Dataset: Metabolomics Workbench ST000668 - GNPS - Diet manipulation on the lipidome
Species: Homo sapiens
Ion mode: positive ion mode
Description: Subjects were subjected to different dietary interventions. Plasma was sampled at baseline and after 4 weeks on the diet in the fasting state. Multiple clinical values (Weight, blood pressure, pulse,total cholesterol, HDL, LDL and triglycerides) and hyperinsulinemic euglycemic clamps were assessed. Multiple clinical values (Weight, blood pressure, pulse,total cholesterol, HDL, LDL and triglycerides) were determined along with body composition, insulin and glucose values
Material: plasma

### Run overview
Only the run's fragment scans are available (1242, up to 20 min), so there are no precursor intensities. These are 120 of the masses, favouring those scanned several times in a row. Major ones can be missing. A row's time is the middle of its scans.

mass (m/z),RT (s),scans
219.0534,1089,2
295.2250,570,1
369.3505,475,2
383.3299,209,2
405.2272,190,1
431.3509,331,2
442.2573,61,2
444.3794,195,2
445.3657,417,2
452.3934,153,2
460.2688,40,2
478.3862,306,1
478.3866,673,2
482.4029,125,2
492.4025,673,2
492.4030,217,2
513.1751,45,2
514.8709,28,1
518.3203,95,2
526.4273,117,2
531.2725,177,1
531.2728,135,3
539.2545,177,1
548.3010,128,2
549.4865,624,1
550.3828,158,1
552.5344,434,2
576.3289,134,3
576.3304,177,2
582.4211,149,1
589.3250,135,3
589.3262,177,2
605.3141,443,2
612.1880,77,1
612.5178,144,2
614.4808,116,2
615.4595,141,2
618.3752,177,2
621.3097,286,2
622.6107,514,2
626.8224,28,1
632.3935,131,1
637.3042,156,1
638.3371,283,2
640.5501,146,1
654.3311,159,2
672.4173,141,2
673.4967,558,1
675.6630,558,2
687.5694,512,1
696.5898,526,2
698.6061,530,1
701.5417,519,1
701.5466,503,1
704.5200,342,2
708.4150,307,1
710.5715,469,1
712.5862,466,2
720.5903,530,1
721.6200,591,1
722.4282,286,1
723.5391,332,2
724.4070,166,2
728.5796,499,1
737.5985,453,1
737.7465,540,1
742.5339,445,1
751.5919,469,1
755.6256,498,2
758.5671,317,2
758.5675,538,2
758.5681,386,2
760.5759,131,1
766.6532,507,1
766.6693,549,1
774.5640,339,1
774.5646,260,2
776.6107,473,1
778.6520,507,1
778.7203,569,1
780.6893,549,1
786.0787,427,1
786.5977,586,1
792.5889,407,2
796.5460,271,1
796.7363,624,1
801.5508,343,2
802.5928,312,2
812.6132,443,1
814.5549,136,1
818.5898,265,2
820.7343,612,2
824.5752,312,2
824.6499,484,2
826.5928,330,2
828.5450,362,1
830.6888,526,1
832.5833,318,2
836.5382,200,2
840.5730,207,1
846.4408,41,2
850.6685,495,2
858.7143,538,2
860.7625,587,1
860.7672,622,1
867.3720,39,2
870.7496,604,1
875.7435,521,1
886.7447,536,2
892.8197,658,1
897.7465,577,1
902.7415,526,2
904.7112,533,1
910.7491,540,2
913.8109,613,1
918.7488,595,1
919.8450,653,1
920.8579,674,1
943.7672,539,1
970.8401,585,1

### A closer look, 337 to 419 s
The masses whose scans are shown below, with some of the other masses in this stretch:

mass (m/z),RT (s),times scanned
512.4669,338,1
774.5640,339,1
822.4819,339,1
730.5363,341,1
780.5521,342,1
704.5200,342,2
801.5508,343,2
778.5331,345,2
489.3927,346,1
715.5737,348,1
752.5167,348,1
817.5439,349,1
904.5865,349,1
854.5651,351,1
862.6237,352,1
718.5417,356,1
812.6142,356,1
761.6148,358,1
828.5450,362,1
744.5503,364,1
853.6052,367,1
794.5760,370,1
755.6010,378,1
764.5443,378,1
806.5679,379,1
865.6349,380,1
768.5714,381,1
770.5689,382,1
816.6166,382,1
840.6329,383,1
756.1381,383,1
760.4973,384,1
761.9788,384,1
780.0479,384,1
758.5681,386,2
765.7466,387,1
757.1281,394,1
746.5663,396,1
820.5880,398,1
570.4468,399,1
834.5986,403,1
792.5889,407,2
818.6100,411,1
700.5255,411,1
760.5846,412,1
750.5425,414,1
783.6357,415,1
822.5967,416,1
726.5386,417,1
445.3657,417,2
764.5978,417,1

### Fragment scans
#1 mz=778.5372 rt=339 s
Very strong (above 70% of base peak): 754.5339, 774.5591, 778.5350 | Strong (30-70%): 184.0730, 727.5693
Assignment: [M+H]+ of PC 36:6, C44H76NO8P (rule-based lipid annotation).
Peak formulas, by exact mass: 778.5350: C44H77NO8P+ precursor; 184.0730: C5H15NO4P+

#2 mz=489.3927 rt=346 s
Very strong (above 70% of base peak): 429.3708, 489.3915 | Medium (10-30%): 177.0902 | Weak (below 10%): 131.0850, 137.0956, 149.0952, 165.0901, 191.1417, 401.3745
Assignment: Composition C31H53O4+; not identified further. Confidence 0.98.
Peak formulas, by exact mass: 489.3915: C31H53O4+ precursor; 429.3708: C29H49O2+ (loss of C2H4O2); 401.3745: C28H49O+ (loss of C3H4O3); 191.1417: C13H19O+; 177.0902: C11H13O2+; 165.0901: C10H13O2+; 149.0952: C10H13O+; 137.0956: C9H13O+; 131.0850: C10H11+

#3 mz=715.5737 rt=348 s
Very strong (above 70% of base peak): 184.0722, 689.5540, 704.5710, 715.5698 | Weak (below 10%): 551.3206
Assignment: sphingomyelin; SM 35:2;O2; C40H79N2O6P; [M+H]+.
Peak formulas, by exact mass: 715.5698: C40H80N2O6P+ precursor; 689.5540: C38H78N2O6P+ (loss of C2H2); 184.0722: C5H15NO4P+

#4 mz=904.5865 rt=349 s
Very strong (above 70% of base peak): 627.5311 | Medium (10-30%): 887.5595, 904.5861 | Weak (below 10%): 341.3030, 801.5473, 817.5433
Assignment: Lipid: PI 38:4 (C47H83O13P, [M+NH4]+). Sum composition; the individual chains are not resolved.
Peak formulas, by exact mass: 904.5861: C47H87NO13P+ precursor; 887.5595: C47H84O13P+ (loss of NH3); 627.5311: C41H71O4+; 341.3030: C21H41O3+

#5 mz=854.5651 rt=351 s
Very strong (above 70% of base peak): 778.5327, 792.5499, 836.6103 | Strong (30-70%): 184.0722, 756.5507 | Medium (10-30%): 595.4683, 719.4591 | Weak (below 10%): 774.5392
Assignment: Level 3: PC 42:10 | C50H80NO8P | [M+H]+. Only the total of carbons and double bonds is known.
Peak formulas, by exact mass: 778.5327: C44H77NO8P+ (loss of C6H4); 774.5392: C45H77NO7P+ (loss of C5H4O); 719.4591: C41H68O8P+; 184.0722: C5H15NO4P+

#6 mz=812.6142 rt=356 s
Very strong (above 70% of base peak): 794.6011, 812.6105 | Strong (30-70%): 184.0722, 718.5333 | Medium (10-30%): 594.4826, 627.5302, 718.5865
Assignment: Lipid: PC 38:3 (C46H86NO8P, [M+H]+).
Peak formulas, by exact mass: 812.6105: C46H87NO8P+ precursor; 794.6011: C46H85NO7P+ (loss of H2O); 718.5865: C44H81NO4P+ (loss of C2H6O4); 718.5333: C39H77NO8P+ (loss of C7H10); 627.5302: C41H71O4+; 594.4826: C32H69NO6P+; 184.0722: C5H15NO4P+

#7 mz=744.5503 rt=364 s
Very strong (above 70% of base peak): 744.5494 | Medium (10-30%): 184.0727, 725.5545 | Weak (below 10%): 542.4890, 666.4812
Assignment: Composition C41H79NO8P+; not identified further. Confidence 0.92.
Peak formulas, by exact mass: 744.5494: C41H79NO8P+ precursor; 666.4812: C38H69NO6P+; 184.0727: C5H15NO4P+

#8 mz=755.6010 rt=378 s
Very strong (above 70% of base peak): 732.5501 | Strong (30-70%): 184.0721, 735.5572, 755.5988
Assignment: Level 3: SM 38:3;O2 | C43H83N2O6P | [M+H]+.
Peak formulas, by exact mass: 755.5988: C43H84N2O6P+ precursor; 184.0721: C5H15NO4P+

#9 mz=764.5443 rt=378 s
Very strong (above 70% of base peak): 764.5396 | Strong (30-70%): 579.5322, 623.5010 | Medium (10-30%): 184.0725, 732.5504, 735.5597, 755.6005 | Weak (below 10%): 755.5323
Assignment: Fragments are those of a phosphatidylserine. Mass fits PS 34:0, C40H78NO10P, as [M+H]+.
Peak formulas, by exact mass: 764.5396: C40H79NO10P+ precursor; 623.5010: C34H72O7P+; 579.5322: C37H71O4+

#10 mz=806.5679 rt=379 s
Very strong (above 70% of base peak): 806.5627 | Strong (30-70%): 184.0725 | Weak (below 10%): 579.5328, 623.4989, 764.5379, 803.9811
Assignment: Fragments are those of a phosphatidylcholine. Mass fits PC 38:6, C46H80NO8P, as [M+H]+. Sum composition; the individual chains are not resolved.
Peak formulas, by exact mass: 806.5627: C46H81NO8P+ precursor; 579.5328: C37H71O4+; 184.0725: C5H15NO4P+

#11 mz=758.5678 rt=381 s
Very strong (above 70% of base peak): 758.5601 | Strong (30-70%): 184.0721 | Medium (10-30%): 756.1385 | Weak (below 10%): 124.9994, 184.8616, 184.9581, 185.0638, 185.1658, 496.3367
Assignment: phosphatidylcholine; PC 34:2; C42H80NO8P; [M+H]+.
Peak formulas, by exact mass: 758.5601: C42H81NO8P+ precursor; 496.3367: C24H51NO7P+; 184.0721: C5H15NO4P+; 124.9994: C2H6O4P+

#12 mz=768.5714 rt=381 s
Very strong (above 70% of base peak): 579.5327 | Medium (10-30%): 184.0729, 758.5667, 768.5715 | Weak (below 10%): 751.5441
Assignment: Fragments are those of a phosphatidylglycerol (or its isomer BMP). Mass fits PG 34:0, C40H79O10P, as [M+NH4]+.
Peak formulas, by exact mass: 768.5715: C40H83NO10P+ precursor; 751.5441: C40H80O10P+ (loss of NH3); 579.5327: C37H71O4+

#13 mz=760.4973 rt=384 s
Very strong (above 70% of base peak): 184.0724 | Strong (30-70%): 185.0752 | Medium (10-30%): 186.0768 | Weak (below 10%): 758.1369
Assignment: Ion formula probably C40H77KNNaO6P+. This ion alone may not settle the call. Confidence 0.80.

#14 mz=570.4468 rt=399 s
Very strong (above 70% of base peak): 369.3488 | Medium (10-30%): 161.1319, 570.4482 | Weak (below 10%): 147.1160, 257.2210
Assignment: Ion formula probably C36H60NO4+. Confidence 0.77. Likely class: Steroids and steroid derivatives.
Peak formulas, by exact mass: 570.4482: C36H60NO4+ precursor; 369.3488: C27H45+; 161.1319: C12H17+; 147.1160: C11H15+

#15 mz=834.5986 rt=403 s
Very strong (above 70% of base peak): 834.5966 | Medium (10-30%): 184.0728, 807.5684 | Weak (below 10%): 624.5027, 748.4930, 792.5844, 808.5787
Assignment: Lipid: PC 40:6 (C48H84NO8P, [M+H]+).
Peak formulas, by exact mass: 834.5966: C48H85NO8P+ precursor; 808.5787: C46H83NO8P+ (loss of C2H2); 792.5844: C46H83NO7P+ (loss of C2H2O); 748.4930: C42H71NO8P+ (loss of C6H14); 184.0728: C5H15NO4P+

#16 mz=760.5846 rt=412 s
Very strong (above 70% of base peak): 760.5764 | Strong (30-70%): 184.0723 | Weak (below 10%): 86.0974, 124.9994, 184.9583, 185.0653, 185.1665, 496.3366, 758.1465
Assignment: Level 3: PC 34:1 | C42H82NO8P | [M+H]+.
Peak formulas, by exact mass: 760.5764: C42H83NO8P+ precursor; 496.3366: C24H51NO7P+; 184.0723: C5H15NO4P+; 124.9994: C2H6O4P+; 86.0974: C5H12N+

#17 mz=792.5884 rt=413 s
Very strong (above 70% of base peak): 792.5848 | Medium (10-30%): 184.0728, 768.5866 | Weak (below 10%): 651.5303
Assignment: [M+H]+ of PC O-38:6, C46H82NO7P (rule-based lipid annotation).
Peak formulas, by exact mass: 792.5848: C46H83NO7P+ precursor; 184.0728: C5H15NO4P+

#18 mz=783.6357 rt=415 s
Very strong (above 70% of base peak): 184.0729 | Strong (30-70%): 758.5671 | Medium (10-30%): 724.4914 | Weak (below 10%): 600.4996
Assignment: Fragments are those of a sphingomyelin. Mass fits SM 40:3;O2, C45H87N2O6P, as [M+H]+.
Peak formulas, by exact mass: 184.0729: C5H15NO4P+

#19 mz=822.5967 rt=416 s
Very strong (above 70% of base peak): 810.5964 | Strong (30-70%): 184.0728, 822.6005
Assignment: C47H85NO8P+; most likely C47H84NO8P as [M+H]+. No structure assigned. Confidence 0.99. Likely class: Glycerophospholipids.
Peak formulas, by exact mass: 822.6005: C47H85NO8P+ precursor; 184.0728: C5H15NO4P+

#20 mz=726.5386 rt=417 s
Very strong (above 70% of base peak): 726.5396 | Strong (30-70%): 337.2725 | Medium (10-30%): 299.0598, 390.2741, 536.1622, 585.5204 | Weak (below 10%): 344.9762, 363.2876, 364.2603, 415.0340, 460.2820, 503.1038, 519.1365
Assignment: [M+H]+ of PE O-36:4, C41H76NO7P. Confidence 0.94.
Peak formulas, by exact mass: 726.5396: C41H77NO7P+ precursor; 585.5204: C39H69O3+; 460.2820: C23H43NO6P+; 390.2741: C20H41NO4P+; 363.2876: C23H39O3+; 337.2725: C21H37O3+

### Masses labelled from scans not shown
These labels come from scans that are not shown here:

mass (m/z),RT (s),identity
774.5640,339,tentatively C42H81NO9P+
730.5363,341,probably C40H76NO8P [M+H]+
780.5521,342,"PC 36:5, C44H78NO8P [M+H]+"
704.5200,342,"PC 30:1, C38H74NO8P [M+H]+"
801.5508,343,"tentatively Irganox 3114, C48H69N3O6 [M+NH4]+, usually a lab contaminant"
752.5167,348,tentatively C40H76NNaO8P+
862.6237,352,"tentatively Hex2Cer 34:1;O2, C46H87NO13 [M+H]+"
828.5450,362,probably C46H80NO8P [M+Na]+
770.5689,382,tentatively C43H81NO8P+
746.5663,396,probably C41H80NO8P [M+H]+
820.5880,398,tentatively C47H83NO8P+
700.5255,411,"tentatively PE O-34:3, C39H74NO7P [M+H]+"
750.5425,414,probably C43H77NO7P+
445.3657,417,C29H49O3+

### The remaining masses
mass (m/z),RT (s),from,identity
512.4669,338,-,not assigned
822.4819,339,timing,"probably [M+K]+ of the molecule that gives 801.5508 (tentatively Irganox 3114), usually a lab contaminant"
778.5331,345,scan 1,"PC 36:6, C44H76NO8P [M+H]+"
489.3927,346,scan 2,C31H53O4+
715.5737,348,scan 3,"SM 35:2;O2, C40H79N2O6P [M+H]+"
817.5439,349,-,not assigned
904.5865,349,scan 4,"PI 38:4, C47H83O13P [M+NH4]+"
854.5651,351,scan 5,"PC 42:10, C50H80NO8P [M+H]+"
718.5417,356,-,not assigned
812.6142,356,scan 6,"PC 38:3, C46H86NO8P [M+H]+"
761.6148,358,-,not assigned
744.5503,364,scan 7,C41H79NO8P+
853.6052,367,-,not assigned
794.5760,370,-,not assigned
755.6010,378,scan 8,"SM 38:3;O2, C43H83N2O6P [M+H]+"
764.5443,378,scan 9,"PS 34:0, C40H78NO10P [M+H]+"
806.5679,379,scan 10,"PC 38:6, C46H80NO8P [M+H]+"
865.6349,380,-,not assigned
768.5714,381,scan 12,"PG 34:0 or its isomer BMP, C40H79O10P [M+NH4]+"
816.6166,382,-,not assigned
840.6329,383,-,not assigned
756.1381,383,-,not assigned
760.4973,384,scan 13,tentatively C40H77KNNaO6P+
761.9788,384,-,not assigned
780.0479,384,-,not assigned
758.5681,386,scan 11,"PC 34:2, C42H80NO8P [M+H]+"
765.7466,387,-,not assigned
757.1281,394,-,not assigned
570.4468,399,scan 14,tentatively C36H60NO4+
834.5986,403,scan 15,"PC 40:6, C48H84NO8P [M+H]+"
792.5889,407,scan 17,"PC O-38:6, C46H82NO7P [M+H]+"
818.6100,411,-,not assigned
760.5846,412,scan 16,"PC 34:1, C42H82NO8P [M+H]+"
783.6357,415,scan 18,"SM 40:3;O2, C45H87N2O6P [M+H]+"
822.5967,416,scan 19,probably C47H84NO8P [M+H]+
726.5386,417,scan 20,"PE O-36:4, C41H76NO7P [M+H]+"
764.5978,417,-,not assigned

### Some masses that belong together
- At 343 s, 2 masses probably come from one molecule, tentatively Irganox 3114 (C48H69N3O6), usually a lab contaminant: 801.5508 [M+NH4]+ and 822.4819 [M+K]+.